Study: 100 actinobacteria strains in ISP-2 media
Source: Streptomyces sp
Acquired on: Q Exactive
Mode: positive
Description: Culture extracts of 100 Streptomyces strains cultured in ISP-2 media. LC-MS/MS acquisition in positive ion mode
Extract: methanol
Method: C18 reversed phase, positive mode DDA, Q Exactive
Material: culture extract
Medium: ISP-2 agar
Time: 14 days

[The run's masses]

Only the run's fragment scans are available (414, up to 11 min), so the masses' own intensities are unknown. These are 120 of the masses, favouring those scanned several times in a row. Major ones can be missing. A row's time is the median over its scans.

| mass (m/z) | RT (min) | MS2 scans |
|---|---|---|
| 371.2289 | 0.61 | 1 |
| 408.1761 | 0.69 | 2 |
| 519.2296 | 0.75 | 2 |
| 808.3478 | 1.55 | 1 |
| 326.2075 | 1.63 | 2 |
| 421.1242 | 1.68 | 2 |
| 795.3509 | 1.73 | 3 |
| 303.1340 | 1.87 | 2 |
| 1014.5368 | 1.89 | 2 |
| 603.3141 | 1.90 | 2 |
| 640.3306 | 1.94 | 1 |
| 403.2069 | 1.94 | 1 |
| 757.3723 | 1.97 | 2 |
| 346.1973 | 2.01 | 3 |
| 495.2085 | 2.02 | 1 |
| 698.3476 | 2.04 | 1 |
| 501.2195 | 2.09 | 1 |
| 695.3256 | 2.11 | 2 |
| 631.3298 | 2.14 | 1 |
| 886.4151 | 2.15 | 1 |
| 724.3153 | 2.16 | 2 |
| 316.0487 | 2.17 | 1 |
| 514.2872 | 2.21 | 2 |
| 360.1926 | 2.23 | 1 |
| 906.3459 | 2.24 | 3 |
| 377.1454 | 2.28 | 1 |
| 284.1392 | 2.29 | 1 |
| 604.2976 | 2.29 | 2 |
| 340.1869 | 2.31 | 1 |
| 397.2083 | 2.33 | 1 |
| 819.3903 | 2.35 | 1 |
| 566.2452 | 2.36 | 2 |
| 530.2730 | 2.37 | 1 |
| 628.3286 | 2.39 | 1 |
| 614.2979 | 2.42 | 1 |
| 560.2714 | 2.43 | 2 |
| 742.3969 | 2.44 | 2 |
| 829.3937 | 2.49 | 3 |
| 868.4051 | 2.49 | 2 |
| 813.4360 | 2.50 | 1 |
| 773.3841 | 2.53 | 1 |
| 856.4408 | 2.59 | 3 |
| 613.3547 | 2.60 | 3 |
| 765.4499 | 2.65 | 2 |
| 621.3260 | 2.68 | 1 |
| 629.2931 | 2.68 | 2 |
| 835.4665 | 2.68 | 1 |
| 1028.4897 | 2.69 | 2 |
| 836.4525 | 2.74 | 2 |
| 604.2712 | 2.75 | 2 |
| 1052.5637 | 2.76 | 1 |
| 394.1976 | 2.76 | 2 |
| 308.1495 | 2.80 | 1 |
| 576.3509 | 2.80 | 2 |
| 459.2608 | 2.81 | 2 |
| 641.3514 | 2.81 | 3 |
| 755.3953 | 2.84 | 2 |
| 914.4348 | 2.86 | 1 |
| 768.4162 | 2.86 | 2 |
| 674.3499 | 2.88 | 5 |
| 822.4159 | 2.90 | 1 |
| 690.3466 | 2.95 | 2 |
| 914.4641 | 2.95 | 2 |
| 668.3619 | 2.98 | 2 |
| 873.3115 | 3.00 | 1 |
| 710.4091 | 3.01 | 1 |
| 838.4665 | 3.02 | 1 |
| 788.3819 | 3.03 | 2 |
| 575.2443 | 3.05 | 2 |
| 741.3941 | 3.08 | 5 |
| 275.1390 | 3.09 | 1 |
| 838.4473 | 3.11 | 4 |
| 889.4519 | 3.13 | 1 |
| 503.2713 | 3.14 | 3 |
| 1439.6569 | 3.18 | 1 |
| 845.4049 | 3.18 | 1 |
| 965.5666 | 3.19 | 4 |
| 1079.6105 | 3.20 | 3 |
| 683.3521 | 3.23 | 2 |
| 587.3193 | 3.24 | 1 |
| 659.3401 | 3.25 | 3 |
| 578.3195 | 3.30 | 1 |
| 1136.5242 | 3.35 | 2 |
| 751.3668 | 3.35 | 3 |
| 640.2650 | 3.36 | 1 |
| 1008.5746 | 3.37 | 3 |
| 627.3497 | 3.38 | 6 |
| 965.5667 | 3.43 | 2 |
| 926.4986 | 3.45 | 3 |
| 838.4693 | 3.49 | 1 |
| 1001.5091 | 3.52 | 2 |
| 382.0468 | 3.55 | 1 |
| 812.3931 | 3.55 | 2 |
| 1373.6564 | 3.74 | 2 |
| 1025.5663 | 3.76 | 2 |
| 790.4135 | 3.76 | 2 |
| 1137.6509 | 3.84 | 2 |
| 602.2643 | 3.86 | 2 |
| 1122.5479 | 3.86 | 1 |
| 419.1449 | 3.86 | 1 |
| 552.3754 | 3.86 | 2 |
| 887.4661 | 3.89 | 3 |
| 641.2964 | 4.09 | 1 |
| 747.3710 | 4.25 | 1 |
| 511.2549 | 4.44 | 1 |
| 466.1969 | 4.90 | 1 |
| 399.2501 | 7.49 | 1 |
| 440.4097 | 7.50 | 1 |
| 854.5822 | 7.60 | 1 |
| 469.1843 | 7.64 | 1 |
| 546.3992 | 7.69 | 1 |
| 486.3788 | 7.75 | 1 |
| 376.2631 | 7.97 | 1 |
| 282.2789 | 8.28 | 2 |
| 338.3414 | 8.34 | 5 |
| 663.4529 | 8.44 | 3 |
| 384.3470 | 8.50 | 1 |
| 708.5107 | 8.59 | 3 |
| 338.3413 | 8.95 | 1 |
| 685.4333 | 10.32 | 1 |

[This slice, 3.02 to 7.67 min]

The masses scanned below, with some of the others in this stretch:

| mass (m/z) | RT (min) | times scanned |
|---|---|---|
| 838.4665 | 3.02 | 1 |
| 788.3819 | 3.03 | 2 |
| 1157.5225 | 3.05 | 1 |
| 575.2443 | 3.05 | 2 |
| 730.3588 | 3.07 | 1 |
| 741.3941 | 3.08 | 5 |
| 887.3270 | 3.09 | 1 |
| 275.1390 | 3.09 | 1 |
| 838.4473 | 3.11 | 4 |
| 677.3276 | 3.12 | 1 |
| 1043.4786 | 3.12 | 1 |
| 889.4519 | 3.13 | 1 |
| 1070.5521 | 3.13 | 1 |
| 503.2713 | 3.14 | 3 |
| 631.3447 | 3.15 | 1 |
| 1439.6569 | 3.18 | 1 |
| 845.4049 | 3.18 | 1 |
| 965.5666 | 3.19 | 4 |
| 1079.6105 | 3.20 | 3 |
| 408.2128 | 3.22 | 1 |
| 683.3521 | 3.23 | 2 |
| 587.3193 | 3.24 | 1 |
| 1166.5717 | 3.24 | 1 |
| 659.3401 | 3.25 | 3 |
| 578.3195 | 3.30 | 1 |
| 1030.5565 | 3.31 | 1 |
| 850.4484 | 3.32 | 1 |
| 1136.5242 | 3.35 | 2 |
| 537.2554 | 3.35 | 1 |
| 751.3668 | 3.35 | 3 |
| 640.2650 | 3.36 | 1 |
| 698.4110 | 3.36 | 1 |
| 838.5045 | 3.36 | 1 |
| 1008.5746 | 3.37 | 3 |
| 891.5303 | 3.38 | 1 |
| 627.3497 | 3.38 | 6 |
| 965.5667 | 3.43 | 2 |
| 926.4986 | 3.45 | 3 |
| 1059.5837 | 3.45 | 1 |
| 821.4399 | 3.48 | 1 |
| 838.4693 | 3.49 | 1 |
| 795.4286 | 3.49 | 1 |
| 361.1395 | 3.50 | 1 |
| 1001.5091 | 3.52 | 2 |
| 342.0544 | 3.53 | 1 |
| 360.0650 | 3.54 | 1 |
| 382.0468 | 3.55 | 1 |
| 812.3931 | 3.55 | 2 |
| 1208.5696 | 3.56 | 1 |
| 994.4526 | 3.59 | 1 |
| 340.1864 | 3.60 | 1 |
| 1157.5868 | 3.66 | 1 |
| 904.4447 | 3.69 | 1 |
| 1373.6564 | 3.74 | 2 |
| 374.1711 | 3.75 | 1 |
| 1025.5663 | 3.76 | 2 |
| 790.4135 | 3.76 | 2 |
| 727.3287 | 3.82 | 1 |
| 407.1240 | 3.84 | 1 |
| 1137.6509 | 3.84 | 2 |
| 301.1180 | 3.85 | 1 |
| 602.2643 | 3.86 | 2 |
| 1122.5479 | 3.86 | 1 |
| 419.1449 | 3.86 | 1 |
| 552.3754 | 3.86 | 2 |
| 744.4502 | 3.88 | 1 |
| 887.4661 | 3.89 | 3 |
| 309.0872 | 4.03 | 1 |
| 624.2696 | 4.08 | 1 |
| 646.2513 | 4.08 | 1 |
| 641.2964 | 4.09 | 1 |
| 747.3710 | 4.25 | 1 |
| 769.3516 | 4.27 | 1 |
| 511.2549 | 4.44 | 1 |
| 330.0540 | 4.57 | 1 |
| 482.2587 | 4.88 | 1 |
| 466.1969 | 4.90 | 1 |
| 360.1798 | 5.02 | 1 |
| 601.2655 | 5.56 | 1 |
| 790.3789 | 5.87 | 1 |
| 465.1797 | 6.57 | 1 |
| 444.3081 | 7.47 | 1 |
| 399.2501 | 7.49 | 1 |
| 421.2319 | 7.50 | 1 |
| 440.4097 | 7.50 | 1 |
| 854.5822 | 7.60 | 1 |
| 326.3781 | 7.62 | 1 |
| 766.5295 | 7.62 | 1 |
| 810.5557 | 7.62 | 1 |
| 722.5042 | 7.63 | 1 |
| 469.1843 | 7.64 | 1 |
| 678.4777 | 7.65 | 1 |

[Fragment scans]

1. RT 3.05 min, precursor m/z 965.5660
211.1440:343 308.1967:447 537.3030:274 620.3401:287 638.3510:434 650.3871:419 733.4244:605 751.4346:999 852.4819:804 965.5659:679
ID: C45H77N10O13+; most likely C45H76N10O13 as [M+H]+. No structure assigned. (p = 0.85). Likely class: Polypeptides.
Peaks: 211.1440 = C11H19N2O2+; 308.1967 = C16H26N3O3+; 965.5659 = precursor
Possible structures for C45H76N10O13 [M+H]+ (probability): 0.51 CCC(C)C(N)C(=O)N1CCCC1C(=O)N1CCCC1C(=O)NC(CC(C)C)C(=O)NC(C(=O)NC(CCC(N)=O)C(=O)NC(C(=O)N1CCCC1C(=O)NC(C(=O)O)C(C)C)C(C)O)C(C)O; 0.49 other

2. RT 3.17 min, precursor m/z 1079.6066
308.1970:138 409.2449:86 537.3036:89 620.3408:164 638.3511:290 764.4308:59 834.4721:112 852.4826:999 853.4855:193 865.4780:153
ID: [M+H]+ of C49H82N12O15; a weak lead is CCC(C)C(NC(=O)C(N)CC(N)=O)C(=O)N1CCCC1C(=O)N1CCCC1C(=O)NC(CC(C)C)C(=O)NC(C(=O)NC(CCC(N)=O)C(=O)NC(C(=O)N1CCCC1C(=O)NC(C(=O)O)C(C)C)C(C)O)C(C)O or something close to it. (p = 0.51). Likely class: Polypeptides.
Peaks: 308.1970 = C16H26N3O3+
Possible structures for C49H82N12O15 [M+H]+ (probability): 0.23 CCC(C)C(NC(=O)C(N)CC(N)=O)C(=O)N1CCCC1C(=O)N1CCCC1C(=O)NC(CC(C)C)C(=O)NC(C(=O)NC(CCC(N)=O)C(=O)NC(C(=O)N1CCCC1C(=O)NC(C(=O)O)C(C)C)C(C)O)C(C)O; 0.77 other

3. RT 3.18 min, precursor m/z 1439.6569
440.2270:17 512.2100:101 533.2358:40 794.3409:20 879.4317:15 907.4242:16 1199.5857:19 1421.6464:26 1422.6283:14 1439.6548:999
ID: Neutral losses: NH3 to 1422.6283, H2O to 1421.6464. Formula: undetermined. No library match.

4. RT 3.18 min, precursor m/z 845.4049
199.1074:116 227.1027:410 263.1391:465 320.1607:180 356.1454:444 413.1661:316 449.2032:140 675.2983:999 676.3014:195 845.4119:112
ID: C39H57N8O13+; most likely C39H56N8O13 as [M+H]+. No structure assigned. (p = 0.78).
Peaks: 199.1074 = C9H15N2O3+; 263.1391 = C14H19N2O3+; 845.4119 = precursor

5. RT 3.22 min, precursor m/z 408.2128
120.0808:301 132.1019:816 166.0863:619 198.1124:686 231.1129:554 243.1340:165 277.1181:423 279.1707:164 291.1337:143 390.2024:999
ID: C20H30N3O6+; most likely C20H29N3O6 as [M+H]+. No structure assigned. (p = 0.99). Likely class: Carboxylic acids and derivatives.
Peaks: 120.0808 = C8H10N+; 132.1019 = C6H14NO2+; 166.0863 = C9H12NO2+; 198.1124 = C10H16NO3+; 231.1129 = C13H15N2O2+; 243.1340 = C11H19N2O4+; 277.1181 = C14H17N2O4+; 279.1707 = C15H23N2O3+; 291.1337 = C15H19N2O4+; 390.2024 = C20H28N3O5+ loss of H2O
Possible structures for C20H29N3O6 [M+H]+ (probability): 0.09 CC(C)CC(NC(=O)CCC(N)C(=O)NC(Cc1ccccc1)C(=O)O)C(=O)O (in silico); 0.06 CCC(C)C(NC(=O)CCC(N)C(=O)O)C(=O)NC(Cc1ccccc1)C(=O)O; 0.85 other

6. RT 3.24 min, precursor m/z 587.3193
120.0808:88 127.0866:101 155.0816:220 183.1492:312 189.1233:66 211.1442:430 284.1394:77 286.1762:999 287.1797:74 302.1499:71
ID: C29H43N6O7+; most likely C29H42N6O7 as [M+H]+. No structure assigned. (p = 0.98). Likely class: Polypeptides.
Peaks: 120.0808 = C8H10N+; 127.0866 = C6H11N2O+; 155.0816 = C7H11N2O2+; 183.1492 = C10H19N2O+; 189.1233 = C8H17N2O3+; 211.1442 = C11H19N2O2+; 284.1394 = C16H18N3O2+; 286.1762 = C13H24N3O4+; 302.1499 = C16H20N3O3+
Possible structures for C29H42N6O7 [M+H]+ (probability): 0.13 CC(C)CC(NC(=O)C1CCCN1C(=O)C(Cc1ccccc1)NC(=O)C1CCCN1C(=O)CN)C(=O)NCC(=O)O (in silico); 0.06 CCC(C)C(NC(=O)C1CCCN1C(=O)C(Cc1ccccc1)NC(=O)C1CCCN1C(=O)CN)C(=O)NCC(=O)O (in silico); 0.81 other

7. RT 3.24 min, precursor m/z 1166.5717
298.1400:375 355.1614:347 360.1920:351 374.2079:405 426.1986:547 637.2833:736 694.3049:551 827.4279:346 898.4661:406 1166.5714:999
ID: Formula: undetermined. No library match.

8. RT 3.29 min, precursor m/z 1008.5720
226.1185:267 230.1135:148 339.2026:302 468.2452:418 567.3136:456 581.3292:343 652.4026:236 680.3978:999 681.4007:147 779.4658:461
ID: [M+H]+ of C46H77N11O14; a weak lead is CCC(C)C(NC(=O)C(CCC(=O)O)NC(=O)C(CC(C)C)NC(=O)C(CCC(N)=O)NC(=O)C1CCCN1C(=O)C(N)C(C)C)C(=O)NC(C(=O)N1CCCC1C(=O)NC(CC(N)=O)C(=O)O)C(C)C or something close to it. (p = 0.51).
Peaks: 226.1185 = C10H16N3O3+; 230.1135 = C9H16N3O4+
Possible structures for C46H77N11O14 [M+H]+ (probability): 0.26 CCC(C)C(NC(=O)C(CCC(=O)O)NC(=O)C(CC(C)C)NC(=O)C(CCC(N)=O)NC(=O)C1CCCN1C(=O)C(N)C(C)C)C(=O)NC(C(=O)N1CCCC1C(=O)NC(CC(N)=O)C(=O)O)C(C)C; 0.74 other

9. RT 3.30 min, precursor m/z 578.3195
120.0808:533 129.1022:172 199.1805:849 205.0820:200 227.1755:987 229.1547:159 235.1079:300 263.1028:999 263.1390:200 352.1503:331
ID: C28H44N5O8+; most likely C28H43N5O8 as [M+H]+. No structure assigned. (p = 0.98).
Peaks: 120.0808 = C8H10N+; 199.1805 = C11H23N2O+; 205.0820 = C7H13N2O5+; 227.1755 = C12H23N2O2+; 229.1547 = C11H21N2O3+; 235.1079 = C12H15N2O3+; 263.1028 = C13H15N2O4+; 263.1390 = C14H19N2O3+; 352.1503 = C16H22N3O6+

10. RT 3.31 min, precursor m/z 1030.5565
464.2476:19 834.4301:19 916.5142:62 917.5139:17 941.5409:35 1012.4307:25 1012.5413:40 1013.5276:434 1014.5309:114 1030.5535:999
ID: Elutes with scan 8, and together they fit one molecule, C46H77N11O14, as [M+H]+ there and [M+Na]+ here. [M+Na]+ of C46H77N11O14; a weak lead is CCC(C)C(NC(=O)C(CCC(=O)O)NC(=O)C(CC(C)C)NC(=O)C(CCC(N)=O)NC(=O)C1CCCN1C(=O)C(N)C(C)C)C(=O)NC(C(=O)N1CCCC1C(=O)NC(CC(N)=O)C(=O)O)C(C)C or something close to it. This ion alone may not settle the call. (p = 0.51).
Peaks: 1012.5413 = C46H75N11NaO13+ loss of H2O; 1013.5276 = C46H74N10NaO14+ loss of NH3; 1030.5535 = precursor

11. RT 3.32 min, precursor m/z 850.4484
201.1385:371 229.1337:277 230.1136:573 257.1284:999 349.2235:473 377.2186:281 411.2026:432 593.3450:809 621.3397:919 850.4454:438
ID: Best ion formula, uncertain: C42H60N9O10+. (p = 0.59).
Peaks: 201.1385 = C13H17N2+; 229.1337 = C14H17N2O+; 230.1136 = C9H16N3O4+; 257.1284 = C15H17N2O2+; 850.4454 = precursor

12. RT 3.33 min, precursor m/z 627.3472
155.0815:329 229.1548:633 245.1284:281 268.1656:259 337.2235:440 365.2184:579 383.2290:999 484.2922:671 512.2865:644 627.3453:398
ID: C32H47N6O7+; most likely C32H46N6O7 as [M+H]+. No structure assigned. (p = 0.91). Likely class: Polypeptides.
Peaks: 155.0815 = C7H11N2O2+; 229.1548 = C11H21N2O3+; 245.1284 = C14H17N2O2+; 268.1656 = C13H22N3O3+; 365.2184 = C18H29N4O4+; 383.2290 = C18H31N4O5+; 484.2922 = C26H38N5O4+; 512.2865 = C27H38N5O5+; 627.3453 = precursor
Possible structures for C32H46N6O7 [M+H]+ (probability): 0.12 Isoleucine, L-prolyl-phenylalanyl-prolylglycyl-prolyl-, CCC(C)C(NC(=O)C1CCCN1C(=O)CNC(=O)C1CCCN1C(=O)C(Cc1ccccc1)NC(=O)C1CCCN1)C(=O)O; 0.03 CC(C)CC(NC(=O)C1CCCN1C(=O)CNC(=O)C1CCCN1C(=O)C(N)Cc1ccccc1)C(=O)N1CCCC1C(=O)O (in silico); 0.85 other

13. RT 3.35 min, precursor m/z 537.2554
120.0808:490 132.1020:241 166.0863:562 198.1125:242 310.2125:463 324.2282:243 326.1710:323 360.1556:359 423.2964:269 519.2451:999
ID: C25H37N4O9+; most likely C25H36N4O9 as [M+H]+. No structure assigned. (p = 0.98). Likely class: Carboxylic acids and derivatives.
Peaks: 120.0808 = C8H10N+; 132.1020 = C6H14NO2+; 166.0863 = C9H12NO2+; 198.1125 = C10H16NO3+; 310.2125 = C16H28N3O3+; 324.2282 = C17H30N3O3+; 326.1710 = C15H24N3O5+; 360.1556 = C18H22N3O5+; 519.2451 = C25H35N4O8+ loss of H2O

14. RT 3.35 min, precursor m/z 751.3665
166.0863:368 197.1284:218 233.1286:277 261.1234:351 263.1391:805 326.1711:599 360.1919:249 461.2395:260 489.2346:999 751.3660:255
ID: Likely CC(C)C(NC(=O)C1CCCN1C(=O)C(N)Cc1ccc(O)cc1)C(=O)NC(CCC(=O)O)C(=O)N1CCCC1C(=O)NC(Cc1ccccc1)C(=O)O or a close isomer (C38H50N6O10, [M+H]+). (p = 0.79). Likely class: Carboxylic acids and derivatives.
Peaks: 166.0863 = C9H12NO2+; 197.1284 = C10H17N2O2+; 233.1286 = C13H17N2O2+; 261.1234 = C14H17N2O3+; 263.1391 = C14H19N2O3+; 326.1711 = C15H24N3O5+; 360.1919 = C19H26N3O4+; 489.2346 = C24H33N4O7+; 751.3660 = precursor

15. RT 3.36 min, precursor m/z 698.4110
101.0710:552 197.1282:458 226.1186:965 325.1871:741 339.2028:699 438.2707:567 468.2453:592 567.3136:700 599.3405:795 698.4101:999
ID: C32H56N7O10+; most likely C32H55N7O10 as [M+H]+. No structure assigned. This scan alone may not settle the call. (p = 0.81).
Peaks: 101.0710 = C4H9N2O+; 197.1282 = C10H17N2O2+; 226.1186 = C10H16N3O3+; 468.2453 = C21H34N5O7+; 599.3405 = C27H47N6O9+ loss of C5H9NO; 698.4101 = precursor

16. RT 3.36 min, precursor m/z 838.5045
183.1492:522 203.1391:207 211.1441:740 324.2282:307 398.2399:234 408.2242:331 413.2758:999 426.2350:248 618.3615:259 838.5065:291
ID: Formula: undetermined. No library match.

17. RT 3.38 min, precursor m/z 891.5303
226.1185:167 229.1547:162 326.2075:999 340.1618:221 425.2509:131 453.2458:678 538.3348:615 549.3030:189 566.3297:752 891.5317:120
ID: [M+H]+ of C42H70N10O11; a weak lead is CCC(C)C(NC(=O)C(CC(N)=O)NC(=O)C(CCC(N)=O)NC(=O)C1CCCN1C(=O)C(N)CC(C)C)C(=O)N1CCCC1C(=O)N1CCCC1C(=O)NC(CC(C)C)C(=O)O or something close to it. (p = 0.51).
Peaks: 226.1185 = C10H16N3O3+; 229.1547 = C11H21N2O3+; 891.5317 = precursor
Possible structures for C42H70N10O11 [M+H]+ (probability): 0.13 CCC(C)C(NC(=O)C(CC(N)=O)NC(=O)C(CCC(N)=O)NC(=O)C1CCCN1C(=O)C(N)CC(C)C)C(=O)N1CCCC1C(=O)N1CCCC1C(=O)NC(CC(C)C)C(=O)O; 0.87 other

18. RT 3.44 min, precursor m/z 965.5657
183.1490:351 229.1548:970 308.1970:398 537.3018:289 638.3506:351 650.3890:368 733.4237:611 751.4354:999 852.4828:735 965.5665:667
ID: [M+H]+ of C45H76N10O13; a weak lead is CCC(C)C(N)C(=O)N1CCCC1C(=O)N1CCCC1C(=O)NC(CC(C)C)C(=O)NC(C(=O)NC(CCC(N)=O)C(=O)NC(C(=O)N1CCCC1C(=O)NC(C(=O)O)C(C)C)C(C)O)C(C)O or something close to it. (p = 0.50). Likely class: Polypeptides.
Peaks: 183.1490 = C10H19N2O+; 229.1548 = C11H21N2O3+; 308.1970 = C16H26N3O3+; 965.5665 = precursor

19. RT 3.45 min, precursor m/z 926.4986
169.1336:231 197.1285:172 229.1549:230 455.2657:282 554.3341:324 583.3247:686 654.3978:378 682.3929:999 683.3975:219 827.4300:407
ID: [M+H]+ of C45H67N9O12; a weak lead is CCC(C)C(NC(=O)C(Cc1ccccc1)NC(=O)C1CCCN1C(=O)C1CCCN1C(=O)C(N)C(C)C)C(=O)NC(CCC(N)=O)C(=O)N1CCCC1C(=O)NC(CCC(=O)O)C(=O)O or something close to it. (p = 0.51).
Peaks: 169.1336 = C9H17N2O+; 197.1285 = C10H17N2O2+; 229.1549 = C11H21N2O3+; 827.4300 = C40H59N8O11+ loss of C5H9NO

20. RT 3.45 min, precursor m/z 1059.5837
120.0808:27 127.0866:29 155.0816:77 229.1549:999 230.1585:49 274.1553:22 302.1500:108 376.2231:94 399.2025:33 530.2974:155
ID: Composition C54H79N10O12+; not identified further. (p = 0.96). Likely class: Polypeptides.
Peaks: 155.0816 = C7H11N2O2+; 229.1549 = C11H21N2O3+; 302.1500 = C16H20N3O3+

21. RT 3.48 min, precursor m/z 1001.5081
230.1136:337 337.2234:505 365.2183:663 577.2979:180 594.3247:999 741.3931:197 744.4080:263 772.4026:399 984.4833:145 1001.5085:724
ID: [M+H]+ of C50H68N10O12; a weak lead is CCC(C)C(NC(=O)C1CCCN1C(=O)CNC(=O)C1CCCN1C(=O)C(Cc1ccccc1)NC(=O)C1CCCN1C(=O)C(N)Cc1ccc(O)cc1)C(=O)N1CCCC1C(=O)NC(CC(N)=O)C(=O)O or something close to it. (p = 0.51). Likely class: Carboxylic acids and derivatives.
Peaks: 984.4833 = C50H66N9O12+ loss of NH3; 1001.5085 = precursor
Possible structures for C50H68N10O12 [M+H]+ (probability): 0.38 CCC(C)C(NC(=O)C1CCCN1C(=O)CNC(=O)C1CCCN1C(=O)C(Cc1ccccc1)NC(=O)C1CCCN1C(=O)C(N)Cc1ccc(O)cc1)C(=O)N1CCCC1C(=O)NC(CC(N)=O)C(=O)O; 0.62 other

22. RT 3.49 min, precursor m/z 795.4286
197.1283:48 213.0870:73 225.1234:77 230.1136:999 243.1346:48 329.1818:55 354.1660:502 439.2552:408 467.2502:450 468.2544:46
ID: C36H59N8O12+; most likely C36H58N8O12 as [M+H]+. No structure assigned. (p = 0.77).
Peaks: 197.1283 = C10H17N2O2+; 213.0870 = C9H13N2O4+; 225.1234 = C11H17N2O3+; 230.1136 = C9H16N3O4+
Possible structures for C36H58N8O12 [M+H]+ (probability): 0.08 CCC(C)C(NC(=O)C(CCC(=O)O)NC(=O)C(CC(C)C)NC(=O)C1CCC(=O)N1)C(=O)NC(C(=O)N1CCCC1C(=O)NC(CC(N)=O)C(=O)O)C(C)C (in silico); 0.03 CCC(C)C(NC(=O)C1CCC(=O)N1)C(=O)NC(CCC(=O)O)C(=O)NC(C(=O)NC(C(=O)N1CCCC1C(=O)NC(CC(N)=O)C(=O)O)C(C)C)C(C)CC (in silico); 0.89 other

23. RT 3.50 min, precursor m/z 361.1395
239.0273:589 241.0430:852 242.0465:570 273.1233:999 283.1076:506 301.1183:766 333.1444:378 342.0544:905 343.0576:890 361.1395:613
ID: Best ion formula, uncertain: C18H21N2O6+. Much of the strong signal is not assigned to this ion.

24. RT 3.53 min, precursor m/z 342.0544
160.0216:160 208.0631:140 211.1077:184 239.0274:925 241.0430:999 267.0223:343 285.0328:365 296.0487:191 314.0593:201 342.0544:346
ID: Composition C16H12N3O4S+; not identified further. (p = 0.95).
Peaks: 160.0216 = C9H6NS+; 208.0631 = C13H8N2O+•; 239.0274 = C13H7N2OS+; 241.0430 = C13H9N2OS+; 285.0328 = C14H9N2O3S+ loss of C2H3NO; 296.0487 = C15H10N3O2S+ loss of CH2O2; 314.0593 = C15H12N3O3S+ loss of CO; 342.0544 = precursor

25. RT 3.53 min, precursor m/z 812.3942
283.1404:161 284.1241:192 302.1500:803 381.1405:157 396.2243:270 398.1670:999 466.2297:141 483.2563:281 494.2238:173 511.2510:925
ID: C38H54N9O11+; most likely C38H53N9O11 as [M+H]+. No structure assigned. (p = 0.78).
Peaks: 302.1500 = C16H20N3O3+

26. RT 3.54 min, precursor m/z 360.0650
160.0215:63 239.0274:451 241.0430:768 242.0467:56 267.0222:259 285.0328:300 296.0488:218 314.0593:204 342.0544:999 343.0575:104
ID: [M+H]+ of C16H13N3O5S, probably Indolokine A8, O=C(O)CNC(=O)C1=NC(C(=O)O)=C(c2c[nH]c3ccccc23)SC1. (p = 0.74). Likely class: Carboxylic acids and derivatives.
Peaks: 160.0215 = C9H6NS+; 239.0274 = C13H7N2OS+; 241.0430 = C13H9N2OS+; 285.0328 = C14H9N2O3S+ (*C(=O)C1=NC(C(=O)O)=C(c2c[nH]c3ccccc23)SC1); 296.0488 = C15H10N3O2S+ loss of CH2O2 + H2O; 314.0593 = C15H12N3O3S+ loss of CH2O2; 342.0544 = C16H12N3O4S+ loss of H2O
Possible structures for C16H13N3O5S [M+H]+ (probability): 0.74 Indolokine A8, O=C(O)CNC(=O)C1=NC(C(=O)O)=C(c2c[nH]c3ccccc23)SC1; 0.26 other

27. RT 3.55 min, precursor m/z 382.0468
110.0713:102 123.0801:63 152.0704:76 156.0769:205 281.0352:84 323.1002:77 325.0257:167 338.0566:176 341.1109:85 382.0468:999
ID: Elutes with scan 26, and the two masses fit one molecule, C16H13N3O5S, as [M+H]+ there and [M+Na]+ here. So this ion is probably C16H13N3NaO5S+.

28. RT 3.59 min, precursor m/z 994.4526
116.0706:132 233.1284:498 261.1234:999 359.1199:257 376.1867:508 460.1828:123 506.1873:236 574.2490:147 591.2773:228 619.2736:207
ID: Best ion formula, uncertain: C47H64N9O15+. (p = 0.68).
Peaks: 116.0706 = C5H10NO2+; 233.1284 = C13H17N2O2+; 261.1234 = C14H17N2O3+

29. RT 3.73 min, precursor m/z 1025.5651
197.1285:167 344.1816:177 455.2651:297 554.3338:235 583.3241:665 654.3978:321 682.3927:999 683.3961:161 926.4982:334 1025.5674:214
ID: Best ion formula, uncertain: C50H77N10O13+. (p = 0.52).
Peaks: 197.1285 = C10H17N2O2+; 926.4982 = C45H68N9O12+ loss of C5H9NO; 1025.5674 = precursor

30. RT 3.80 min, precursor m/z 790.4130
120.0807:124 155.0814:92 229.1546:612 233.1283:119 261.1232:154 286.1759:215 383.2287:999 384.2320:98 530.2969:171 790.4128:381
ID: Likely CCC(C)C(NC(=O)C1CCCN1C(=O)CNC(=O)C1CCCN1C(=O)C(Cc1ccccc1)NC(=O)C1CCCN1C(=O)C(N)Cc1ccc(O)cc1)C(=O)O or a close isomer (C41H55N7O9, [M+H]+). (p = 0.72).
Peaks: 120.0807 = C8H10N+; 155.0814 = C7H11N2O2+; 229.1546 = C11H21N2O3+; 233.1283 = C13H17N2O2+; 261.1232 = C14H17N2O3+; 530.2969 = C27H40N5O6+; 790.4128 = precursor

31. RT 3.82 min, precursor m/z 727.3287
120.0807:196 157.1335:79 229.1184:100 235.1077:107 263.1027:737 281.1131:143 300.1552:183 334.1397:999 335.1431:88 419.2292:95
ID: Best ion formula, uncertain: C35H47N6O11+. (p = 0.58).
Peaks: 120.0807 = C8H10N+; 157.1335 = C8H17N2O+; 235.1077 = C12H15N2O3+; 300.1552 = C13H22N3O5+; 334.1397 = C16H20N3O5+
Possible structures for C35H46N6O11 [M+H]+ (probability): 0.08 CCC(C)C(NC(=O)C(C)NC(=O)C(CC(=O)O)NC(=O)C(Cc1ccccc1)NC(=O)C(Cc1ccccc1)NC(=O)C(N)CC(=O)O)C(=O)O (in silico); 0.04 CCC(C)C(N)C(=O)NC(CC(=O)O)C(=O)NC(Cc1ccccc1)C(=O)NC(Cc1ccccc1)C(=O)NC(C)C(=O)NC(CC(=O)O)C(=O)O (in silico); 0.88 other

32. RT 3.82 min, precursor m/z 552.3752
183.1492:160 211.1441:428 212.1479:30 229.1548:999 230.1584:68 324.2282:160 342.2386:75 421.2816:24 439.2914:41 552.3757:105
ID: C28H50N5O6+; most likely C28H49N5O6 as [M+H]+. No structure assigned. (p = 0.98). Likely class: Carboxylic acids and derivatives.
Peaks: 183.1492 = C10H19N2O+; 211.1441 = C11H19N2O2+; 229.1548 = C11H21N2O3+; 324.2282 = C17H30N3O3+; 342.2386 = C17H32N3O4+; 439.2914 = C22H39N4O5+; 552.3757 = precursor
Possible structures for C28H49N5O6 [M+H]+ (probability): 0.33 CC(C)CC(N)C(=O)N1CCCC1C(=O)NC(CC(C)C)C(=O)N1CCCC1C(=O)NC(CC(C)C)C(=O)O; 0.10 CCC(C)C(N)C(=O)N1CCCC1C(=O)NC(C(=O)N1CCCC1C(=O)NC(C(=O)O)C(C)CC)C(C)CC (in silico); 0.57 other

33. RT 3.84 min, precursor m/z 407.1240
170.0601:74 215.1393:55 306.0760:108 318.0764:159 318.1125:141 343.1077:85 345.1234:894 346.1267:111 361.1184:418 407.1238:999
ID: C22H19N2O6+; most likely C22H18N2O6 as [M+H]+. No structure assigned. (p = 0.80).
Peaks: 170.0601 = C11H8NO+; 306.0760 = C18H12NO4+; 318.0764 = C19H12NO4+ loss of C3H7NO2; 318.1125 = C20H16NO3+ loss of C2H3NO3; 343.1077 = C21H15N2O3+ loss of CH2O2 + H2O; 345.1234 = C21H17N2O3+ loss of CH2O3; 361.1184 = C21H17N2O4+ loss of CH2O2; 407.1238 = precursor
Possible structures for C22H18N2O6 [M+H]+ (probability): 0.10 CCC1(O)C(=O)OCc2c1cc1n(c2=O)CC(=C2C(=O)N(C)c3ccccc32)C1=O; 0.07 CCC1(O)C(=O)OCc2c1cc1n(c2=O)CC(=C2C(=O)Nc3c(C)cccc32)C1=O; 0.06 CCC1(O)C(=O)OCc2c1cc1n(c2=O)CC(=C2C(=O)Nc3ccc(C)cc32)C1=O; 0.06 CCC1(O)C(=O)OCc2c1cc1n(c2=O)Cc2cc3c4c(ccc3nc2-1)OC(O)C4; 0.71 other

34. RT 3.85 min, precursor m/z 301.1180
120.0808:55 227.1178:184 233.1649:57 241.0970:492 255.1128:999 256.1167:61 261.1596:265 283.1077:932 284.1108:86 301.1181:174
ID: C16H17N2O4+; most likely C16H16N2O4 as [M+H]+. No structure assigned. (p = 0.82).
Peaks: 120.0808 = C8H10N+; 227.1178 = C14H15N2O+ loss of C2H2O3; 241.0970 = C14H13N2O2+ loss of C2H4O2; 255.1128 = C15H15N2O2+ loss of CH2O2; 283.1077 = C16H15N2O3+ loss of H2O; 301.1181 = precursor
Possible structures for C16H16N2O4 [M+H]+ (probability): 0.05 C=CC1=C(C)C(=CC2=C(C)C(=CCC(=O)O)C(=O)N2)NC1=O (in silico); 0.05 C=CC1=C(C)C(=O)NC1=CC1=C(C)C(=CCC(=O)O)C(=O)N1 (in silico); 0.90 other

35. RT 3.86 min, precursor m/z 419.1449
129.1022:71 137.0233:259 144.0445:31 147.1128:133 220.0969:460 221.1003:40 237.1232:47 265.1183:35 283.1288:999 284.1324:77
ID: C20H23N2O8+; most likely C20H22N2O8 as [M+H]+. No structure assigned. (p = 0.89). Likely class: Benzene and substituted derivatives.
Peaks: 137.0233 = C7H5O3+; 147.1128 = C6H15N2O2+; 220.0969 = C12H14NO3+; 237.1232 = C12H17N2O3+; 283.1288 = C13H19N2O5+
Possible structures for C20H22N2O8 [M+H]+ (probability): 0.46 Azotochelin, O=C(NCCCCC(NC(=O)c1cccc(O)c1O)C(=O)O)c1cccc(O)c1O; 0.18 methyl (2S)-2,5-bis[(2,3-dihydroxybenzoyl)amino]pentanoate, COC(=O)C(CCCNC(=O)c1cccc(O)c1O)NC(=O)c1cccc(O)c1O; 0.03 2-amino-6-[bis(2,3-dihydroxybenzoyl)amino]hexanoic acid, NC(CCCCN(C(=O)c1cccc(O)c1O)C(=O)c1cccc(O)c1O)C(=O)O; 0.33 other

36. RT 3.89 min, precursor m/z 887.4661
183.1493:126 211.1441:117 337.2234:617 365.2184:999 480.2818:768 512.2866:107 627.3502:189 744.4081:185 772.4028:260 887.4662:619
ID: C46H63N8O10+; most likely C46H62N8O10 as [M+H]+. No structure assigned. (p = 0.78). Likely class: Carboxylic acids and derivatives.
Peaks: 183.1493 = C10H19N2O+; 211.1441 = C11H19N2O2+; 887.4662 = precursor

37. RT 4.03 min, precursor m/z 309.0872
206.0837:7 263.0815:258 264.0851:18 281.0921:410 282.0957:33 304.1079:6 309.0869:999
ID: [M+H]+ of C17H12N2O4, probably Flazin, O=C(O)c1cc2c([nH]c3ccccc32)c(-c2ccc(CO)o2)n1. (p = 0.76).
Peaks: 263.0815 = C16H11N2O2+ loss of CH2O2; 281.0921 = C16H13N2O3+ loss of CO; 309.0869 = precursor
Possible structures for C17H12N2O4 [M+H]+ (probability): 0.76 Flazin, O=C(O)c1cc2c([nH]c3ccccc32)c(-c2ccc(CO)o2)n1; 0.24 other

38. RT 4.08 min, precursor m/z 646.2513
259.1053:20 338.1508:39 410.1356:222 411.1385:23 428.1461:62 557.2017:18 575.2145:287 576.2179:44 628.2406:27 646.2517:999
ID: Formula: undetermined. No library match.

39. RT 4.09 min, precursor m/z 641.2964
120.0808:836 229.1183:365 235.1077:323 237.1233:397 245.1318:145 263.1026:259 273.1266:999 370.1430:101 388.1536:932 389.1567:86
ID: Best ion formula, uncertain: C36H41N4O7+. (p = 0.56).
Peaks: 120.0808 = C8H10N+; 229.1183 = C10H17N2O4+; 235.1077 = C12H15N2O3+; 237.1233 = C12H17N2O3+; 245.1318 = C19H17+; 263.1026 = C13H15N2O4+; 273.1266 = C20H17O+; 370.1430 = C24H20NO3+; 388.1536 = C24H22NO4+
Possible structures for C36H40N4O7 [M+H]+ (probability): 0.18 COc1c(C23CCN(C)C4CCC(=O)N(c5c(O)cccc52)C43O)cc2c(c1O)N(C)C1C=CC34CCCN5CCC21C53OC(=O)C4; 0.08 COc1c(O)c(C23CCN(C)C4CCC(=O)N(c5c(O)cccc52)C43O)cc2c1N(C)C1C=CC34CCCN5CCC21C53OC(=O)C4; 0.74 other

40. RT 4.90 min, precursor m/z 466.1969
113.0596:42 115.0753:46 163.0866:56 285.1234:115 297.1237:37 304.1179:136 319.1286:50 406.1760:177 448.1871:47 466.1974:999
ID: C25H28N3O6+; most likely C25H27N3O6 as [M+H]+. No structure assigned. (p = 0.98). Likely class: Tetrapyrroles and derivatives.
Peaks: 113.0596 = C6H9O2+; 115.0753 = C6H11O2+; 163.0866 = C9H11N2O+; 285.1234 = C16H17N2O3+; 297.1237 = C17H17N2O3+; 304.1179 = C16H18NO5+; 319.1286 = C16H19N2O5+; 406.1760 = C23H24N3O4+ loss of C2H4O2; 448.1871 = C25H26N3O5+ loss of H2O; 466.1974 = precursor
Possible structures for C25H27N3O6 [M+H]+ (probability): 0.38 Uroerythrin, C=CC1=C(C)C(=O)N=C1C=c1[nH]c(=Cc2[nH]c(O)c(C)c2CCC(=O)O)c(CCC(=O)O)c1C; 0.32 C=CC1=C(C)C(=Cc2[nH]c(C=C3NC(=O)C(C)=C3CCC(=O)O)c(CCC(=O)O)c2C)NC1=O; 0.30 other

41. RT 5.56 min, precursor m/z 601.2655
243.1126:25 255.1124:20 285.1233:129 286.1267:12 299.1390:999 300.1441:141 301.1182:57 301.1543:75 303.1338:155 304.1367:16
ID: Composition C33H37N4O7+; not identified further. (p = 0.95). Likely class: Tetrapyrroles and derivatives.
Peaks: 285.1233 = C16H17N2O3+; 299.1390 = C17H19N2O3+; 301.1182 = C16H17N2O4+; 301.1543 = C17H21N2O3+; 303.1338 = C16H19N2O4+

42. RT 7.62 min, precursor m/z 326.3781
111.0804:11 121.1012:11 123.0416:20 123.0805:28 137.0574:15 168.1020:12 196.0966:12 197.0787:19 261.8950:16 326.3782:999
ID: Best ion formula, uncertain: C22H48N+.

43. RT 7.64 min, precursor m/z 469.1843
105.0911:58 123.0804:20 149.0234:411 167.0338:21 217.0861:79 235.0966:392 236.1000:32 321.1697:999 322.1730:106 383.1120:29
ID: Best ion formula, uncertain: C26H29O8+. (p = 0.66).
Peaks: 105.0911 = C5H13O2+; 149.0234 = C8H5O3+; 217.0861 = C13H13O3+; 235.0966 = C13H15O4+; 321.1697 = C18H25O5+
Possible structures for C26H28O8 [M+H]+ (probability): 0.45 CC1(C)COC(=O)c2ccccc2C(=O)OCC(C)(C)COC(=O)c2ccccc2C(=O)OC1; 0.05 CC1(C)COC(=O)c2cccc(c2)C(=O)OCC(C)(C)COC(=O)c2cccc(c2)C(=O)OC1; 0.50 other

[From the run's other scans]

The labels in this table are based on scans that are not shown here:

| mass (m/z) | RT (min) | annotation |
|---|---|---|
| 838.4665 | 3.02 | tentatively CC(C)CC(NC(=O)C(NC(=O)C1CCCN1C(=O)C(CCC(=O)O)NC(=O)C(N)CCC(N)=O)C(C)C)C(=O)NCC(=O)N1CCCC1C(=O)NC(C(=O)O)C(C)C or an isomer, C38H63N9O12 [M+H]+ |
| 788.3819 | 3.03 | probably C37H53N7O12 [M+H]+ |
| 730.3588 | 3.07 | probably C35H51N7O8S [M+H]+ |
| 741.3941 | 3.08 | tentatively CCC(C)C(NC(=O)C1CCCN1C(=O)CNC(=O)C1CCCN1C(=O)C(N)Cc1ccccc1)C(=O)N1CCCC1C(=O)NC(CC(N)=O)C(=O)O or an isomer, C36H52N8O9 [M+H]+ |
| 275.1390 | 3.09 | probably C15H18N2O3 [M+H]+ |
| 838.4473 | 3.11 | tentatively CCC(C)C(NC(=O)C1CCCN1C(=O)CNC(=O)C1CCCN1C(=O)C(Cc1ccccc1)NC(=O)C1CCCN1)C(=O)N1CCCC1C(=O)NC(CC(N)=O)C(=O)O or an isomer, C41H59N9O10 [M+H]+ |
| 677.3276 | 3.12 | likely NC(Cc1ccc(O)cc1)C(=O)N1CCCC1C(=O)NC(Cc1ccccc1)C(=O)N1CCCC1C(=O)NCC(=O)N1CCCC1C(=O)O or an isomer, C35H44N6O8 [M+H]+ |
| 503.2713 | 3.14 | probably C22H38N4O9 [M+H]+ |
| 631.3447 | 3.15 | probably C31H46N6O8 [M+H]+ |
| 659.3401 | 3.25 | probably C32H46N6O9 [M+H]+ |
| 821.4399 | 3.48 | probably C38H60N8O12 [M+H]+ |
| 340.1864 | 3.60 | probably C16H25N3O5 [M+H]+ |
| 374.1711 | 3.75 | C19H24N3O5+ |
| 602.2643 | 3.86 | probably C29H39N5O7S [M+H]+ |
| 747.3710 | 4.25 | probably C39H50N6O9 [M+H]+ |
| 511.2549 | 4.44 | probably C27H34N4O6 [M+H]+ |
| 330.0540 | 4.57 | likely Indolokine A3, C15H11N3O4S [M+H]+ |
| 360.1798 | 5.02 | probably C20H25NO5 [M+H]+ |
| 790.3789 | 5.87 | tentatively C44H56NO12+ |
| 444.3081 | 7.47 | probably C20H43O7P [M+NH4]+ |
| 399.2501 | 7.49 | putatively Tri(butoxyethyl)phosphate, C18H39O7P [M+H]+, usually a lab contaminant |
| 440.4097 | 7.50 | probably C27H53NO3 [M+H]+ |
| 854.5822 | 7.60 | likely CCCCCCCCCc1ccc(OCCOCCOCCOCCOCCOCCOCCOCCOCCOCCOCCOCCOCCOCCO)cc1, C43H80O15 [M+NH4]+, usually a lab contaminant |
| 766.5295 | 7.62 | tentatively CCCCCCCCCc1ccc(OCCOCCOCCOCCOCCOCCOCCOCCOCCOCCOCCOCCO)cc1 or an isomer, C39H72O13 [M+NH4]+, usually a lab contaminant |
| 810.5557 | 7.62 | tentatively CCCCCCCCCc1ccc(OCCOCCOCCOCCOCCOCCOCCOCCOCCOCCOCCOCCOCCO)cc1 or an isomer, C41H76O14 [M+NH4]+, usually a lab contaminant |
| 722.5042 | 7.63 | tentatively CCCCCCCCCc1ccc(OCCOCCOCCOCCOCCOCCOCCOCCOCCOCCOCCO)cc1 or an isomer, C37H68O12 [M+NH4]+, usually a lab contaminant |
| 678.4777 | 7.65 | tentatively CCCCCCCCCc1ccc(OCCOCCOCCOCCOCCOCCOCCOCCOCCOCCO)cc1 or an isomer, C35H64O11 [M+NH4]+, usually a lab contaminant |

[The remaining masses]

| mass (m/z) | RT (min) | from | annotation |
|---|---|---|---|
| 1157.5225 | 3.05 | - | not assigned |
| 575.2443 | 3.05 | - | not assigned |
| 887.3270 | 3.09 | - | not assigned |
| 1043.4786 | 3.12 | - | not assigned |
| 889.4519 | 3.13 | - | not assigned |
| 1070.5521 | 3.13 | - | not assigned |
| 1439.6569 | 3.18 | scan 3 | not assigned |
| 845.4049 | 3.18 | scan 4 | probably C39H56N8O13 [M+H]+ |
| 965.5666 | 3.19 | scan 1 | probably C45H76N10O13 [M+H]+ |
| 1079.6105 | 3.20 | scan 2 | tentatively CCC(C)C(NC(=O)C(N)CC(N)=O)C(=O)N1CCCC1C(=O)N1CCCC1C(=O)NC(CC(C)C)C(=O)NC(C(=O)NC(CCC(N)=O)C(=O)NC(C(=O)N1CCCC1C(=O)NC(C(=O)O)C(C)C)C(C)O)C(C)O or an isomer, C49H82N12O15 [M+H]+ |
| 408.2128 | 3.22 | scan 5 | probably C20H29N3O6 [M+H]+ |
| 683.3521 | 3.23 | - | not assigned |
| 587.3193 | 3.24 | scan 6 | probably C29H42N6O7 [M+H]+ |
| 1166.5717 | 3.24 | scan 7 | not assigned |
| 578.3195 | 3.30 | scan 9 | probably C28H43N5O8 [M+H]+ |
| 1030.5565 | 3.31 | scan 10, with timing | probably [M+Na]+ of the molecule that gives 1008.5746 (C46H77N11O14) |
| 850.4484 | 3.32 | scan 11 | tentatively C42H60N9O10+ |
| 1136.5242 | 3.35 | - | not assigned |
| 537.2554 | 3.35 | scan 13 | probably C25H36N4O9 [M+H]+ |
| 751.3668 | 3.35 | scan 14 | likely CC(C)C(NC(=O)C1CCCN1C(=O)C(N)Cc1ccc(O)cc1)C(=O)NC(CCC(=O)O)C(=O)N1CCCC1C(=O)NC(Cc1ccccc1)C(=O)O or an isomer, C38H50N6O10 [M+H]+ |
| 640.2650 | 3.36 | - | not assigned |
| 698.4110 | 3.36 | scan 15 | probably C32H55N7O10 [M+H]+ |
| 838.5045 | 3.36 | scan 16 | not assigned |
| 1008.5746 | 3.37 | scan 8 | tentatively CCC(C)C(NC(=O)C(CCC(=O)O)NC(=O)C(CC(C)C)NC(=O)C(CCC(N)=O)NC(=O)C1CCCN1C(=O)C(N)C(C)C)C(=O)NC(C(=O)N1CCCC1C(=O)NC(CC(N)=O)C(=O)O)C(C)C or an isomer, C46H77N11O14 [M+H]+ |
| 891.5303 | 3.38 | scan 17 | tentatively CCC(C)C(NC(=O)C(CC(N)=O)NC(=O)C(CCC(N)=O)NC(=O)C1CCCN1C(=O)C(N)CC(C)C)C(=O)N1CCCC1C(=O)N1CCCC1C(=O)NC(CC(C)C)C(=O)O or an isomer, C42H70N10O11 [M+H]+ |
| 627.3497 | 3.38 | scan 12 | probably C32H46N6O7 [M+H]+ |
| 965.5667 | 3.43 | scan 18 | tentatively CCC(C)C(N)C(=O)N1CCCC1C(=O)N1CCCC1C(=O)NC(CC(C)C)C(=O)NC(C(=O)NC(CCC(N)=O)C(=O)NC(C(=O)N1CCCC1C(=O)NC(C(=O)O)C(C)C)C(C)O)C(C)O or an isomer, C45H76N10O13 [M+H]+ |
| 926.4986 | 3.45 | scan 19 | tentatively CCC(C)C(NC(=O)C(Cc1ccccc1)NC(=O)C1CCCN1C(=O)C1CCCN1C(=O)C(N)C(C)C)C(=O)NC(CCC(N)=O)C(=O)N1CCCC1C(=O)NC(CCC(=O)O)C(=O)O or an isomer, C45H67N9O12 [M+H]+ |
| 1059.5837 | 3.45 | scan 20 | C54H79N10O12+ |
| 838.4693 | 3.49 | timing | probably [M+NH4]+ of the molecule that gives 821.4399 (C38H60N8O12) |
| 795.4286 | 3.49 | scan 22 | probably C36H58N8O12 [M+H]+ |
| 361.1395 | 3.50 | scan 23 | tentatively C18H21N2O6+ (the spectrum may be mixed) |
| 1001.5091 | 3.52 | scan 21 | tentatively CCC(C)C(NC(=O)C1CCCN1C(=O)CNC(=O)C1CCCN1C(=O)C(Cc1ccccc1)NC(=O)C1CCCN1C(=O)C(N)Cc1ccc(O)cc1)C(=O)N1CCCC1C(=O)NC(CC(N)=O)C(=O)O or an isomer, C50H68N10O12 [M+H]+ |
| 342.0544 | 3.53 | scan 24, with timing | probably [M+H-H2O]+ of the molecule that gives 360.0650 (likely Indolokine A8) |
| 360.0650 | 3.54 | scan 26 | likely Indolokine A8, C16H13N3O5S [M+H]+ |
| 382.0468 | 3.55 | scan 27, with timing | probably [M+Na]+ of the molecule that gives 360.0650 (likely Indolokine A8) |
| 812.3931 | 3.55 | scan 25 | probably C38H53N9O11 [M+H]+ |
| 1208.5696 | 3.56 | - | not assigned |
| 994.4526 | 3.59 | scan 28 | tentatively C47H64N9O15+ |
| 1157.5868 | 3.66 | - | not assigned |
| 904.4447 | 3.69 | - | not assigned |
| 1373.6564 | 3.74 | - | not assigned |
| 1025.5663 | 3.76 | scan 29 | tentatively C50H77N10O13+ |
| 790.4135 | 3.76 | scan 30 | likely CCC(C)C(NC(=O)C1CCCN1C(=O)CNC(=O)C1CCCN1C(=O)C(Cc1ccccc1)NC(=O)C1CCCN1C(=O)C(N)Cc1ccc(O)cc1)C(=O)O or an isomer, C41H55N7O9 [M+H]+ |
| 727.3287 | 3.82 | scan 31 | tentatively C35H47N6O11+ |
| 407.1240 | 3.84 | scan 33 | probably C22H18N2O6 [M+H]+ |
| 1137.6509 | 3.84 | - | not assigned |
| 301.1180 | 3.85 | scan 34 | probably C16H16N2O4 [M+H]+ |
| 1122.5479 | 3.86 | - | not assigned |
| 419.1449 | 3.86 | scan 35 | probably C20H22N2O8 [M+H]+ |
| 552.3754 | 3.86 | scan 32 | probably C28H49N5O6 [M+H]+ |
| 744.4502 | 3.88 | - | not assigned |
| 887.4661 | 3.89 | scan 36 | probably C46H62N8O10 [M+H]+ |
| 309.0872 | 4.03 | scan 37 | likely Flazin, C17H12N2O4 [M+H]+ |
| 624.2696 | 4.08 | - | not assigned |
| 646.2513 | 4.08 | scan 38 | not assigned |
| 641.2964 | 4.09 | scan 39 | tentatively C36H41N4O7+ |
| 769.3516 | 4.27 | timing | probably [M+Na]+ of the molecule that gives 747.3710 (C39H50N6O9) |
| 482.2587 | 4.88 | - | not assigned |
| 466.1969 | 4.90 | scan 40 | probably C25H27N3O6 [M+H]+ |
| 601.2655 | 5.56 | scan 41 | C33H37N4O7+ |
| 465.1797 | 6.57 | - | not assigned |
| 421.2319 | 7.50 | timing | probably [M+Na]+ of the molecule that gives 399.2501 (putatively Tri(butoxyethyl)phosphate), usually a lab contaminant |
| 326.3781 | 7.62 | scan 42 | tentatively C22H48N+ |
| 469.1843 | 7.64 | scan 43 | tentatively C26H29O8+ |

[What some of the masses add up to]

- At 3.37 min, 2 masses probably come from one molecule, tentatively CCC(C)C(NC(=O)C(CCC(=O)O)NC(=O)C(CC(C)C)NC(=O)C(CCC(N)=O)NC(=O)C1CCCN1C(=O)C(N)C(C)C)C(=O)NC(C(=O)N1CCCC1C(=O)NC(CC(N)=O)C(=O)O)C(C)C or an isomer (C46H77N11O14): 1008.5746 [M+H]+ and 1030.5565 [M+Na]+.
- At 3.48 min, 2 masses probably come from one molecule, C38H60N8O12: 821.4399 [M+H]+ and 838.4693 [M+NH4]+.
- At 3.54 min, 3 masses probably come from one molecule, likely Indolokine A8 (C16H13N3O5S): 360.0650 [M+H]+, 382.0468 [M+Na]+ and 342.0544 [M+H-H2O]+.
- At 4.25 min, 2 masses probably come from one molecule, C39H50N6O9: 747.3710 [M+H]+ and 769.3516 [M+Na]+.
- At 7.49 min, 2 masses probably come from one molecule, putatively Tri(butoxyethyl)phosphate (C18H39O7P), usually a lab contaminant: 399.2501 [M+H]+ and 421.2319 [M+Na]+.